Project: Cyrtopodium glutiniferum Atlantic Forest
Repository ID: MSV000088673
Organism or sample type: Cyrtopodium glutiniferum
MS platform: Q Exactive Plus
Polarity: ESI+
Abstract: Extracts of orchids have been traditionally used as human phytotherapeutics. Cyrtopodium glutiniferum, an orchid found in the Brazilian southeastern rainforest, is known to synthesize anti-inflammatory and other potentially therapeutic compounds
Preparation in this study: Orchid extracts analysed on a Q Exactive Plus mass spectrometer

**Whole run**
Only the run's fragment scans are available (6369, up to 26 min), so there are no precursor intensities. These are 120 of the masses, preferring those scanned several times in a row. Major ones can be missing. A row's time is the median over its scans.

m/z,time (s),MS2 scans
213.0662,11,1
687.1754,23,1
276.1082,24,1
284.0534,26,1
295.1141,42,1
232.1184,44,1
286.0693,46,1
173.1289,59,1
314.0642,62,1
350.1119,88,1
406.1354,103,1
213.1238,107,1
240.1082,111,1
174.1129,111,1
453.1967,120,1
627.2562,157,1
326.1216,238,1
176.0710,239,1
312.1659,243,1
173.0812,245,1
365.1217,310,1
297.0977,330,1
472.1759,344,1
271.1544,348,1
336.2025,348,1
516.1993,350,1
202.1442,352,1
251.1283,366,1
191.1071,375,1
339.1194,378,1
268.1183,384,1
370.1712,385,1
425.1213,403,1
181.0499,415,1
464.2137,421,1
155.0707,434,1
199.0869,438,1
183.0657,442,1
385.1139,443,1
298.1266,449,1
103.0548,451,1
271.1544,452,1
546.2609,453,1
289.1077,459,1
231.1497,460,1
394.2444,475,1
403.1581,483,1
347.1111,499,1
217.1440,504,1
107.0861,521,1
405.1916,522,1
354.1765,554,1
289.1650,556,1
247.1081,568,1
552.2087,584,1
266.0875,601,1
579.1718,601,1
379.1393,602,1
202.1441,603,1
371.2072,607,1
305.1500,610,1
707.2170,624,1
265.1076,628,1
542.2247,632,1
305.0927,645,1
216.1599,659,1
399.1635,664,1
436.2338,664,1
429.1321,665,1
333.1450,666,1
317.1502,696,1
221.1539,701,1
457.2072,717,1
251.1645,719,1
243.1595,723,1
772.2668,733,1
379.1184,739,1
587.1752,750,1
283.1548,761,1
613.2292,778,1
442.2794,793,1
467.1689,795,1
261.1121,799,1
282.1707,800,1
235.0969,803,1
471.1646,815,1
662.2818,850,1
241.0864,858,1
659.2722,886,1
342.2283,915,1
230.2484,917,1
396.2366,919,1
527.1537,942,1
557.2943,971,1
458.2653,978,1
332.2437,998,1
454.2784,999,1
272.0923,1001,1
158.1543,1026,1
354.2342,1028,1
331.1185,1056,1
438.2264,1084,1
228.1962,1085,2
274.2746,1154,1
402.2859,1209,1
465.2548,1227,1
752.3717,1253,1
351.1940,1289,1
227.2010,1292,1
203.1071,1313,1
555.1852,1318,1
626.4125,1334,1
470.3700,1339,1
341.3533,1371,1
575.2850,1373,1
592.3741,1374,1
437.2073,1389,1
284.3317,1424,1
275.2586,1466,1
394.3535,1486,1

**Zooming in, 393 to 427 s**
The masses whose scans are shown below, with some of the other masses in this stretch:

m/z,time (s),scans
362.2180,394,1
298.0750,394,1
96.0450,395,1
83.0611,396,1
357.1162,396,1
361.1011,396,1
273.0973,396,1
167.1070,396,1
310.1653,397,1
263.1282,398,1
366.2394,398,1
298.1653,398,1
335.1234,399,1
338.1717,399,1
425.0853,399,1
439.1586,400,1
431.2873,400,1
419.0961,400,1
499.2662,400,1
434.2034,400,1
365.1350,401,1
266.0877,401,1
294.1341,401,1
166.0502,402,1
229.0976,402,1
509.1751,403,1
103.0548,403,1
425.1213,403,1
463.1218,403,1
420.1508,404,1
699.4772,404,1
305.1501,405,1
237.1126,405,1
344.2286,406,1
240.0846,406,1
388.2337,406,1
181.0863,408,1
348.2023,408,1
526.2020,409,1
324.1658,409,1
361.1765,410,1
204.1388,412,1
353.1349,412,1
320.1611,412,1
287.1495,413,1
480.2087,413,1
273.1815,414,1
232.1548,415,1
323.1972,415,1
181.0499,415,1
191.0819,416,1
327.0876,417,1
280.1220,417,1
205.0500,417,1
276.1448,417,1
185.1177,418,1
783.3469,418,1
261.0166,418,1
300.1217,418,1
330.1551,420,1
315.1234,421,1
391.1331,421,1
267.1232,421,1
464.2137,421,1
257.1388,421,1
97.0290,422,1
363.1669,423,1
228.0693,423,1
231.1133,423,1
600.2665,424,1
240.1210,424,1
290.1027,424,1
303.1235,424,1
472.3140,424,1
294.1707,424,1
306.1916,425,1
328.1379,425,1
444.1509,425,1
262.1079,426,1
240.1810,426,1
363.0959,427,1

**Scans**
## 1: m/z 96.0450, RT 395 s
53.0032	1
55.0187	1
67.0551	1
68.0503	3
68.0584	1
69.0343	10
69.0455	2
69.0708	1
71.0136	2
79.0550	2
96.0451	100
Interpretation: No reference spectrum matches. No formula scored well. Precursor loses HCN to 69.0343, CO to 68.0503.

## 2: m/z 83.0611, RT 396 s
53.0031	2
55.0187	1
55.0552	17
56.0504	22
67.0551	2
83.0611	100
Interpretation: Best ion formula, uncertain: C4H7N2+. Estimated probability 0.83.
Annotated peaks:
- 56.0504 C3H6N+ loss of HCN
- 83.0611 C4H7N2+ precursor
Possible structures for C4H6N2 [M+H]+ (probability):
- Fomepizole, Cc1cn[nH]c1: 9%
- 4-methylimidazole, Cc1cnc[nH]1: 7%
- 1-Methylimidazole, Cn1ccnc1: 5%
- 2-Methylimidazole, Cc1ncc[nH]1: 4%
- not listed: 75%

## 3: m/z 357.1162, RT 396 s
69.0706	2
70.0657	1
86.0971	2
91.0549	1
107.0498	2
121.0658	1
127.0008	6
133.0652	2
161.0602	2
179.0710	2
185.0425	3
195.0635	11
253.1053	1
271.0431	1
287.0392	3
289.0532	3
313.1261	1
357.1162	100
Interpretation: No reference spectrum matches. No formula scored well. Precursor loses C5H8 to 289.0532, C6H10O5 to 195.0635. Fragments with one fitting formula: 133.0652 C9H9O+, 121.0658 C8H9O+, 107.0498 C7H7O+, 91.0549 C7H7+, 86.0971 C5H12N+, 70.0657 C4H8N+, 69.0706 C5H9+.

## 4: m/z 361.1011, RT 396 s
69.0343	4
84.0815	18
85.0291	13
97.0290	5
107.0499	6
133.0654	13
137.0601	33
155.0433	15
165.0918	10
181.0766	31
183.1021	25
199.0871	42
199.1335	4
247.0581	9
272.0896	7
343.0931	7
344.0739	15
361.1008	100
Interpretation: Likely formula C15H18N2O7 ([M+Na]+, ion C15H18N2NaO7+). Estimated probability 0.94.
Annotated peaks:
- 69.0343 C4H5O+
- 84.0815 C5H10N+
- 85.0291 C4H5O2+
- 97.0290 C5H5O2+
- 107.0499 C7H7O+
- 133.0654 C9H9O+
- 137.0601 C8H9O2+
- 155.0433 C4H8N2NaO3+
- 165.0918 C10H13O2+
- 181.0766 C12H9N2+
- 183.1021 C10H15O3+
- 199.0871 C12H11N2O+
- 199.1335 C12H18NNa+•
- 272.0896 C12H16O7+•
- 361.1008 C15H18N2NaO7+ precursor

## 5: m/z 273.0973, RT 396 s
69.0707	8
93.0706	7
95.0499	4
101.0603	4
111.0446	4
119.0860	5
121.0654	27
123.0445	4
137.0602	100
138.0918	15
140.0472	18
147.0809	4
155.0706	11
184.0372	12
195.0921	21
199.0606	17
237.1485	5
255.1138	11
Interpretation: Likely formula C12H16O7 ([M+H]+, ion C12H17O7+). Estimated probability 0.95.
Annotated peaks:
- 69.0707 C5H9+
- 93.0706 C7H9+
- 95.0499 C6H7O+
- 111.0446 C6H7O2+
- 119.0860 C9H11+
- 121.0654 C8H9O+
- 123.0445 C7H7O2+
- 137.0602 C8H9O2+
- 140.0472 C7H8O3+•
- 147.0809 C10H11O+
- 155.0706 C8H11O3+
- 184.0372 C8H8O5+•
- 199.0606 C9H11O5+ loss of C3H6O2
Possible structures for C12H16O7 [M+H]+ (probability):
- 2,3-dihydroxypropyl 4-hydroxy-3,5-dimethoxybenzoate, COc1cc(C(=O)OCC(O)CO)cc(OC)c1O: 8%
- COc1cc(C(=O)OC(CO)CO)cc(OC)c1O: 3%
- not listed: 89%

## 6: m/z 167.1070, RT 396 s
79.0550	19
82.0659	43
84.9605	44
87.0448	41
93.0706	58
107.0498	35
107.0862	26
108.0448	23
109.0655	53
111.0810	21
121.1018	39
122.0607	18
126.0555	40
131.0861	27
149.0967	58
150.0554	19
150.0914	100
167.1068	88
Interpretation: Ion formula C10H15O2+; adduct and structure open. Estimated probability 1.00.
Annotated peaks:
- 79.0550 C6H7+ loss of C4H8O2
- 87.0448 C4H7O2+ loss of C6H8
- 93.0706 C7H9+ loss of C3H6O2
- 107.0498 C7H7O+ loss of C3H8O
- 107.0862 C8H11+ loss of C2H4O2
- 109.0655 C7H9O+ loss of C3H6O
- 111.0810 C7H11O+ loss of C3H4O
- 121.1018 C9H13+ loss of CH2O2
- 131.0861 C10H11+ loss of 2 H2O
- 149.0967 C10H13O+ loss of H2O
- 167.1068 C10H15O2+ precursor

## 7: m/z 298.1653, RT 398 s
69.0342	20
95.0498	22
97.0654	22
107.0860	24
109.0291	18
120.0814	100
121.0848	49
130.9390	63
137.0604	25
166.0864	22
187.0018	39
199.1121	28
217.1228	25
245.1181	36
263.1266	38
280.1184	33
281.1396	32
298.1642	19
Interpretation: Best ion formula, uncertain: C15H24NO5+. Estimated probability 0.82.
Annotated peaks:
- 69.0342 C4H5O+
- 95.0498 C6H7O+
- 97.0654 C6H9O+
- 107.0860 C8H11+
- 109.0291 C6H5O2+
- 137.0604 C8H9O2+
- 166.0864 C9H12NO2+
- 199.1121 C14H15O+
- 217.1228 C14H17O2+
- 245.1181 C15H17O3+ loss of 2 H2O + NH3
- 281.1396 C15H21O5+ loss of NH3
- 298.1642 C15H24NO5+ precursor

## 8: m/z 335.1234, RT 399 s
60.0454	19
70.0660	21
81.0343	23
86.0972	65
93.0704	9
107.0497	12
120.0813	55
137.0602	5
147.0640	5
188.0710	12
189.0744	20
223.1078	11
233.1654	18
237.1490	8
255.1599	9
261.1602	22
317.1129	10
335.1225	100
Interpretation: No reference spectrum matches. No formula scored well. Precursor loses H2O to 317.1129. Fragments with one fitting formula: 120.0813 C8H10N+, 107.0497 C7H7O+, 93.0704 C7H9+, 86.0972 C5H12N+, 81.0343 C5H5O+.

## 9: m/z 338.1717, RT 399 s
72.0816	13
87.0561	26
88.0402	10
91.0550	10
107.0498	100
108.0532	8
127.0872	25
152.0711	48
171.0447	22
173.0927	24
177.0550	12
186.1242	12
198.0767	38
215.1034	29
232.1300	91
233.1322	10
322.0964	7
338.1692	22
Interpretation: Likely formula C16H23N3O5 ([M+H]+, ion C16H24N3O5+). Estimated probability 0.97. Likely class: Carboxylic acids and derivatives.
Annotated peaks:
- 72.0816 C4H10N+
- 87.0561 C3H7N2O+
- 88.0402 C3H6NO2+
- 91.0550 C7H7+
- 107.0498 C7H7O+
- 127.0872 C6H11N2O+
- 152.0711 C8H10NO2+
- 171.0447 C11H7O2+
- 173.0927 C7H13N2O3+
- 177.0550 C10H9O3+
- 186.1242 C8H16N3O2+
- 198.0767 C9H12NO4+
- 215.1034 C9H15N2O4+
- 232.1300 C9H18N3O4+
- 338.1692 C16H24N3O5+ precursor

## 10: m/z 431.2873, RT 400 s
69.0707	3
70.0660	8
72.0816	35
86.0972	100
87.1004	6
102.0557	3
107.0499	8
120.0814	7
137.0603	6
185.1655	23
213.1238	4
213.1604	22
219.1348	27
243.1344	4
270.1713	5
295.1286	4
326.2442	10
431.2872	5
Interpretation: Likely formula C20H38N4O6 ([M+H]+, ion C20H39N4O6+). Estimated probability 0.96. Likely class: Polypeptides.
Annotated peaks:
- 70.0660 C4H8N+
- 72.0816 C4H10N+
- 86.0972 C5H12N+
- 107.0499 C7H7O+
- 120.0814 C8H10N+
- 137.0603 C8H9O2+
- 185.1655 C10H21N2O+
- 213.1238 C10H17N2O3+
- 213.1604 C11H21N2O2+
- 219.1348 C9H19N2O4+
- 243.1344 C11H19N2O4+
- 270.1713 C14H24NO4+
- 431.2872 C20H39N4O6+ precursor

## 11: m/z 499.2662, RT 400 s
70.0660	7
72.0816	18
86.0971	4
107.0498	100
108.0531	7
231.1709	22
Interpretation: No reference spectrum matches. Tentative formulas, best first: C24H39N2O9+, score 0.37. Fragments with one fitting formula: 107.0498 C7H7O+.

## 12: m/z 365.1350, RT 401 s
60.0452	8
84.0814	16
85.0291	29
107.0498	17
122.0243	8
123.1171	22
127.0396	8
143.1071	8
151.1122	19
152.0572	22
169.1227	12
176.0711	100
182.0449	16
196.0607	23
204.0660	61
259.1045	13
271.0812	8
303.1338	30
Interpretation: Best ion formula, uncertain: C17H21N2O7+. Estimated probability 0.58.
Annotated peaks:
- 60.0452 C2H6NO+
- 84.0814 C5H10N+
- 85.0291 C4H5O2+
- 107.0498 C7H7O+
- 122.0243 C6H4NO2+
- 123.1171 C9H15+
- 127.0396 C6H7O3+
- 143.1071 C8H15O2+
- 151.1122 C10H15O+
- 152.0572 C4H10NO5+
- 169.1227 C10H17O2+
- 176.0711 C10H10NO2+
- 182.0449 C8H8NO4+
- 196.0607 C9H10NO4+
- 204.0660 C11H10NO3+

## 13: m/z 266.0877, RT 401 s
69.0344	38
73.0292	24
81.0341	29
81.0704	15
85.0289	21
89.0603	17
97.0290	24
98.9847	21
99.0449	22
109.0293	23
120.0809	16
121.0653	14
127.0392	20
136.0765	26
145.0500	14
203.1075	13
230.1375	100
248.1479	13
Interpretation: Best ion formula, uncertain: C9H16NO8+. Another ion of the same compound would help confirm this. Estimated probability 0.70.
Annotated peaks:
- 69.0344 C4H5O+
- 73.0292 C3H5O2+
- 81.0341 C5H5O+
- 81.0704 C6H9+
- 85.0289 C4H5O2+
- 89.0603 C4H9O2+
- 97.0290 C5H5O2+
- 99.0449 C5H7O2+
- 109.0293 C6H5O2+
- 120.0809 C8H10N+
- 121.0653 C8H9O+
- 127.0392 C6H7O3+
- 136.0765 C8H10NO+
- 145.0500 C6H9O4+

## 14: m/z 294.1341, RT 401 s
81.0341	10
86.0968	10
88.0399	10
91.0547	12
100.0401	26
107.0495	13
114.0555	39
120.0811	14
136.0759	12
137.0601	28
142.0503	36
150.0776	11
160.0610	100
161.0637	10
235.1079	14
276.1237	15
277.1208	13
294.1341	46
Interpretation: Likely formula C15H19NO5 ([M+H]+, ion C15H20NO5+). Estimated probability 0.84.
Annotated peaks:
- 81.0341 C5H5O+
- 86.0968 C5H12N+
- 88.0399 C3H6NO2+
- 91.0547 C7H7+
- 100.0401 C4H6NO2+
- 107.0495 C7H7O+
- 114.0555 C5H8NO2+
- 120.0811 C8H10N+
- 136.0759 C8H10NO+
- 137.0601 C8H9O2+
- 142.0503 C6H8NO3+
- 150.0776 C5H12NO4+
- 160.0610 C6H10NO4+
- 276.1237 C15H18NO4+ loss of H2O
- 294.1341 C15H20NO5+ precursor

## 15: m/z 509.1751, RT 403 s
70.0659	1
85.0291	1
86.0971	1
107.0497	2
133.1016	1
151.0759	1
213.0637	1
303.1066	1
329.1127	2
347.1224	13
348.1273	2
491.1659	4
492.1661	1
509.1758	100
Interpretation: Best ion formula, uncertain: C21H30N2NaO11+. Estimated probability 0.51.
Annotated peaks:
- 70.0659 C4H8N+
- 85.0291 C4H5O2+
- 86.0971 C5H12N+
- 107.0497 C7H7O+
- 133.1016 C10H13+
- 213.0637 C10H10N2NaO2+
- 303.1066 C11H20NaO8+
- 329.1127 C15H18N2NaO5+
- 347.1224 C15H20N2NaO6+
- 491.1659 C21H28N2NaO10+ loss of H2O
- 509.1758 C21H30N2NaO11+ precursor

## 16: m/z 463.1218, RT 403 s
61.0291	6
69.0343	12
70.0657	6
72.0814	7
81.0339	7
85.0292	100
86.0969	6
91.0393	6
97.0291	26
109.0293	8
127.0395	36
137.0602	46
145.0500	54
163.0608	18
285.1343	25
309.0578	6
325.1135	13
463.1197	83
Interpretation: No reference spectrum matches. No formula scored well. Fragments with one fitting formula: 163.0608 C6H11O5+, 145.0500 C6H9O4+, 127.0395 C6H7O3+, 109.0293 C6H5O2+, 97.0291 C5H5O2+, 91.0393 C3H7O3+, 86.0969 C5H12N+, 85.0292 C4H5O2+, 81.0339 C5H5O+, 72.0814 C4H10N+, 70.0657 C4H8N+, 69.0343 C4H5O+, 61.0291 C2H5O2+.

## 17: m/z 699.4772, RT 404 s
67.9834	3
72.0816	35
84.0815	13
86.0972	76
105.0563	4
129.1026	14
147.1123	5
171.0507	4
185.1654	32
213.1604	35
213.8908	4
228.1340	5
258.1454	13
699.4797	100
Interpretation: Ion formula C33H63N8O8+; adduct and structure open. Estimated probability 0.99. Likely class: Carboxylic acids and derivatives.
Annotated peaks:
- 72.0816 C4H10N+
- 84.0815 C5H10N+
- 86.0972 C5H12N+
- 129.1026 C6H13N2O+
- 171.0507 C4H11O7+
- 185.1654 C10H21N2O+
- 213.1604 C11H21N2O2+
- 258.1454 C11H20N3O4+
- 699.4797 C33H63N8O8+ precursor

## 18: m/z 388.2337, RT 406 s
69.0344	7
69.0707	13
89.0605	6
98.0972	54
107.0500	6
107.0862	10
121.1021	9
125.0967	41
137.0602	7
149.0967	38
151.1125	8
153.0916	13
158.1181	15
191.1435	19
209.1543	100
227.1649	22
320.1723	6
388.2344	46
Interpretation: Ion formula C19H34NO7+; adduct and structure open. Estimated probability 1.00.
Annotated peaks:
- 69.0344 C4H5O+
- 69.0707 C5H9+
- 89.0605 C4H9O2+
- 107.0500 C7H7O+
- 107.0862 C8H11+
- 121.1021 C9H13+
- 125.0967 C8H13O+
- 137.0602 C8H9O2+
- 149.0967 C10H13O+
- 151.1125 C10H15O+
- 153.0916 C9H13O2+
- 158.1181 C8H16NO2+
- 191.1435 C13H19O+
- 209.1543 C13H21O2+
- 227.1649 C13H23O3+
- 320.1723 C14H26NO7+ loss of C5H8
- 388.2344 C19H34NO7+ precursor

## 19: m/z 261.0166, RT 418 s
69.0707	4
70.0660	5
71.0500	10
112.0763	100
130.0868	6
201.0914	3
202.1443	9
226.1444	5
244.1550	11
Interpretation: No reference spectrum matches. No formula scored well. Fragments with one fitting formula: 71.0500 C4H7O+, 70.0660 C4H8N+.

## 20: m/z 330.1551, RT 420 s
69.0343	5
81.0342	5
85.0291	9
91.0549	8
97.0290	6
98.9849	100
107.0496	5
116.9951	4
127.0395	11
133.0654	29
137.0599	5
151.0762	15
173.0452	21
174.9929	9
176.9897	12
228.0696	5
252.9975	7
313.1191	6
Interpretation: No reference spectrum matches. No formula scored well. Fragments with one fitting formula: 173.0452 C7H9O5+, 151.0762 C9H11O2+, 127.0395 C6H7O3+, 97.0290 C5H5O2+, 91.0549 C7H7+, 85.0291 C4H5O2+, 81.0342 C5H5O+, 69.0343 C4H5O+.

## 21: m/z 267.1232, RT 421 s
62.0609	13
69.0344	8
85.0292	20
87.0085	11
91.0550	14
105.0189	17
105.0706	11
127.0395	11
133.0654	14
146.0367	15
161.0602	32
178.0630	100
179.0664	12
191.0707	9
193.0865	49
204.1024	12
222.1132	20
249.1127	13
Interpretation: Ion formula C14H19O5+; adduct and structure open. Estimated probability 1.00.
Annotated peaks:
- 69.0344 C4H5O+
- 85.0292 C4H5O2+
- 87.0085 C3H3O3+
- 91.0550 C7H7+
- 105.0189 C3H5O4+
- 105.0706 C8H9+
- 127.0395 C6H7O3+
- 133.0654 C9H9O+
- 146.0367 C9H6O2+•
- 161.0602 C10H9O2+
- 178.0630 C10H10O3+•
- 191.0707 C11H11O3+ loss of C3H8O2
- 193.0865 C11H13O3+ loss of C3H6O2
- 249.1127 C14H17O4+ loss of H2O

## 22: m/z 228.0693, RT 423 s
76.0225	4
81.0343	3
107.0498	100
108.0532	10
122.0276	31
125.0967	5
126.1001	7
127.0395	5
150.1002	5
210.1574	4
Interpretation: Likely formula C10H13NO3S ([M+H]+, ion C10H14NO3S+). Estimated probability 0.97. Likely class: Carboxylic acids and derivatives.
Annotated peaks:
- 107.0498 C7H7O+
- 122.0276 C3H8NO2S+
- 125.0967 C8H13O+
- 127.0395 C6H7O3+
Possible structures for C10H13NO3S [M+H]+ (probability):
- 2-[(2-hydroxyphenyl)methylamino]-3-sulfanylpropanoic acid, O=C(O)C(CS)NCc1ccccc1O: 11%
- not listed: 89%

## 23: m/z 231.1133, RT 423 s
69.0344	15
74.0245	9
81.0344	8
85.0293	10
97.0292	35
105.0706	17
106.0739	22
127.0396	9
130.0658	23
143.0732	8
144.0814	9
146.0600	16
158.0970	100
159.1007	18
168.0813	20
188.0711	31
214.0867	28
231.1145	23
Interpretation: [M+H]+ of C13H14N2O2, probably Tetrahydroharman-3-carboxylic acid, CC1NC(C(=O)O)Cc2c1[nH]c1ccccc21. Estimated probability 0.70. Likely class: Harmala alkaloids.
Annotated peaks:
- 69.0344 C4H5O+
- 74.0245 C2H4NO2+
- 81.0344 C5H5O+
- 85.0293 C4H5O2+
- 97.0292 C5H5O2+
- 105.0706 C8H9+
- 130.0658 C9H8N+ indolylmethyl (quinolinium)
- 144.0814 C10H10N+ loss of C3H5NO2
- 146.0600 C9H8NO+ loss of C4H7NO
- 158.0970 C11H12N+ loss of C2H3NO2
- 168.0813 C12H10N+ loss of CH5NO2
- 188.0711 C11H10NO2+ loss of C2H5N
- 214.0867 C13H12NO2+ loss of NH3
- 231.1145 C13H15N2O2+ precursor
Possible structures for C13H14N2O2 [M+H]+ (probability):
- Tetrahydroharman-3-carboxylic acid, CC1NC(C(=O)O)Cc2c1[nH]c1ccccc21: 70%
- not listed: 30%

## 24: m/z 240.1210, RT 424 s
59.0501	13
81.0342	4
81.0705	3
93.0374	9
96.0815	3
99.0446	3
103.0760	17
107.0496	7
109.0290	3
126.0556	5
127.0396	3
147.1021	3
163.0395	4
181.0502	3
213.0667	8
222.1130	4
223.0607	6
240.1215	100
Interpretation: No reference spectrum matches. No formula scored well. Fragments with one fitting formula: 147.1021 C7H15O3+, 103.0760 C5H11O2+, 99.0446 C5H7O2+, 96.0815 C6H10N+, 81.0705 C6H9+.

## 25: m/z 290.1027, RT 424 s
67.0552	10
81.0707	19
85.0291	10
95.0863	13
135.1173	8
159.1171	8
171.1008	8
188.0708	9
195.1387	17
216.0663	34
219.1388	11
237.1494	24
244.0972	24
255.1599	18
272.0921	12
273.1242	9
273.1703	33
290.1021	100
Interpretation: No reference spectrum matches. No formula scored well. Precursor loses H2O to 272.0921, CH2O2 to 244.0972. Fragments with one fitting formula: 95.0863 C7H11+, 85.0291 C4H5O2+, 81.0707 C6H9+.

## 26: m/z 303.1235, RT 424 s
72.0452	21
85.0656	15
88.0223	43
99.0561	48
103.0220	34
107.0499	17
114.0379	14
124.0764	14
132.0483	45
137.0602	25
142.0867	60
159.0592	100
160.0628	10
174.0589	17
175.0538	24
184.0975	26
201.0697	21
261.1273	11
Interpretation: Ion formula C17H19O5+; adduct and structure open. This scan alone may not settle the call. Much of the strong signal is not assigned to this ion.

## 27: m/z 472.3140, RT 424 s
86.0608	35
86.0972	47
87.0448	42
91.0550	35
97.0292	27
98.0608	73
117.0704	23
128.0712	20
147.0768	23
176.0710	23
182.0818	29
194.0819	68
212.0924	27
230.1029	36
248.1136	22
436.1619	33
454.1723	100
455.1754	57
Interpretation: Likely formula C22H41N5O6 ([M+H]+, ion C22H42N5O6+). This scan alone may not settle the call. Estimated probability 0.90.
Annotated peaks:
- 86.0608 C4H8NO+
- 86.0972 C5H12N+
- 87.0448 C4H7O2+
- 91.0550 C7H7+
- 97.0292 C5H5O2+
- 98.0608 C5H8NO+
- 117.0704 C9H9+
- 128.0712 C6H10NO2+
- 147.0768 C5H11N2O3+
- 176.0710 C10H10NO2+
- 182.0818 C9H12NO3+
- 194.0819 C10H12NO3+
- 212.0924 C10H14NO4+
- 230.1029 C10H16NO5+
- 248.1136 C10H18NO6+

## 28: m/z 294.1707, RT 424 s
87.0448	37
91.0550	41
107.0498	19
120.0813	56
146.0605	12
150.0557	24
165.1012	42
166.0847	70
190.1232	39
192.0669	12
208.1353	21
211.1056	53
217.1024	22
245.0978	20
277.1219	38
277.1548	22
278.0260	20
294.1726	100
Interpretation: Best ion formula, uncertain: C16H24NO4+. Estimated probability 0.51.
Annotated peaks:
- 87.0448 C4H7O2+
- 91.0550 C7H7+
- 107.0498 C7H7O+
- 120.0813 C8H10N+
- 146.0605 C9H8NO+
- 150.0557 C8H8NO2+
- 190.1232 C12H16NO+
- 192.0669 C10H10NO3+
- 208.1353 C12H18NO2+ loss of C4H6O2
- 294.1726 C16H24NO4+ precursor

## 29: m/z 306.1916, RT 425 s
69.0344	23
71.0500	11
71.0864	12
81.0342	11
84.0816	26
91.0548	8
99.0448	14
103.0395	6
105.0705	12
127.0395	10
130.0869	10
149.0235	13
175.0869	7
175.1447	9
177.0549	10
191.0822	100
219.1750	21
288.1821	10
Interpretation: Likely formula C14H27NO6 ([M+H]+, ion C14H28NO6+). This scan alone may not settle the call. Estimated probability 0.91.
Annotated peaks:
- 69.0344 C4H5O+
- 71.0500 C4H7O+
- 71.0864 C5H11+
- 81.0342 C5H5O+
- 84.0816 C5H10N+
- 91.0548 C7H7+
- 99.0448 C5H7O2+
- 103.0395 C4H7O3+
- 105.0705 C8H9+
- 127.0395 C6H7O3+
- 130.0869 C6H12NO2+
- 149.0235 C8H5O3+
- 288.1821 C14H26NO5+ loss of H2O

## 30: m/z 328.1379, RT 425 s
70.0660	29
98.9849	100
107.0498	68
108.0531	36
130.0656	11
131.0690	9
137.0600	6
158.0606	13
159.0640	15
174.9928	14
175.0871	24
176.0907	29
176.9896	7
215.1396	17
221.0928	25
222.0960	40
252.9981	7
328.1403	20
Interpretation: Best ion formula, uncertain: C18H19N2O4+. The selected precursor is its M+1 isotope peak.

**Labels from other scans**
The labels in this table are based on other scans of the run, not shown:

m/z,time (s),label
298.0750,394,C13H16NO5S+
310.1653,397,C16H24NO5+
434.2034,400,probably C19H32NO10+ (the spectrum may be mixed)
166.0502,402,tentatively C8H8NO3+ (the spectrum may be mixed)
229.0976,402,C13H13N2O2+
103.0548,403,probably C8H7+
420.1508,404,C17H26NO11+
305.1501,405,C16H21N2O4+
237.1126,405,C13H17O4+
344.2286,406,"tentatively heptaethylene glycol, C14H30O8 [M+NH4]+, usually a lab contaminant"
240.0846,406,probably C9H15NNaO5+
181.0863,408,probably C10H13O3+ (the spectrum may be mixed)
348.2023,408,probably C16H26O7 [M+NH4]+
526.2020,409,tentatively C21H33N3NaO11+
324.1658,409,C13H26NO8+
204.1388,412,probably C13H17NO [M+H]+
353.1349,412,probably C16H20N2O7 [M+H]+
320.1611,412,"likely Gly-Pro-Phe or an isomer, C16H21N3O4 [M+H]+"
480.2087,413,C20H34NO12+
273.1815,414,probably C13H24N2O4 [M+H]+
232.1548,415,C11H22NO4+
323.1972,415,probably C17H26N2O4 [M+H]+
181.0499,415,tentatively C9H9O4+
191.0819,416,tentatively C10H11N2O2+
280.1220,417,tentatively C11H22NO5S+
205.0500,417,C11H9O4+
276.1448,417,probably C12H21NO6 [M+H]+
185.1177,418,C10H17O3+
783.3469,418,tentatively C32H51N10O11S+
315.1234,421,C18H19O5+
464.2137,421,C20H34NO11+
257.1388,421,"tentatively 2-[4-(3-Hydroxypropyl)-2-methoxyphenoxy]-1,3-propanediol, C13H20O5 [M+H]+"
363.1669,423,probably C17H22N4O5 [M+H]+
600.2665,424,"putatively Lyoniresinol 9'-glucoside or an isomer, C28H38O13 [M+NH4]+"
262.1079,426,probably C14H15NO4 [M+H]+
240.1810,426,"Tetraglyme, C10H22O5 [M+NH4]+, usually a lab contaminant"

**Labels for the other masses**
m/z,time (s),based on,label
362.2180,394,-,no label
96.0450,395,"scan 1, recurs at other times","no label (perhaps background, or a peak's tail)"
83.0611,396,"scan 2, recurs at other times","tentatively C4H7N2+ (perhaps background, or a peak's tail)"
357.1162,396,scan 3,no label
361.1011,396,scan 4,probably C15H18N2O7 [M+Na]+
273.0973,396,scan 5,probably C12H16O7 [M+H]+
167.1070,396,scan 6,C10H15O2+
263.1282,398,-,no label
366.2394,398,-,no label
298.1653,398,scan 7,tentatively C15H24NO5+
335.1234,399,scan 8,no label
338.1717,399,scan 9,probably C16H23N3O5 [M+H]+
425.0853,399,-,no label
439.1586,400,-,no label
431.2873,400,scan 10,probably C20H38N4O6 [M+H]+
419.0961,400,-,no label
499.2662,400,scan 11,no label
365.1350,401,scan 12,tentatively C17H21N2O7+
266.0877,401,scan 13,tentatively C9H16NO8+
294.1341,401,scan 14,probably C15H19NO5 [M+H]+
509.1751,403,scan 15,tentatively C21H30N2NaO11+
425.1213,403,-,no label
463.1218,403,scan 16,no label
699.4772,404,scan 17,C33H63N8O8+
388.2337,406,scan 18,C19H34NO7+
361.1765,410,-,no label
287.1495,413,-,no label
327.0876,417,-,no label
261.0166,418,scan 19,no label
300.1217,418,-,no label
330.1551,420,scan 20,no label
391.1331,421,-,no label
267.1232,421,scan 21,C14H19O5+
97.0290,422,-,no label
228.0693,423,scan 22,probably C10H13NO3S [M+H]+
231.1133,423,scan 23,"likely Tetrahydroharman-3-carboxylic acid, C13H14N2O2 [M+H]+"
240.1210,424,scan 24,no label
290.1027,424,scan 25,no label
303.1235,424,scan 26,probably C17H19O5+ (the spectrum may be mixed)
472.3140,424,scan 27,probably C22H41N5O6 [M+H]+
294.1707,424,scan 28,tentatively C16H24NO4+
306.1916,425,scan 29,probably C14H27NO6 [M+H]+
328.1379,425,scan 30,perhaps an isotope peak of C18H19N2O4+
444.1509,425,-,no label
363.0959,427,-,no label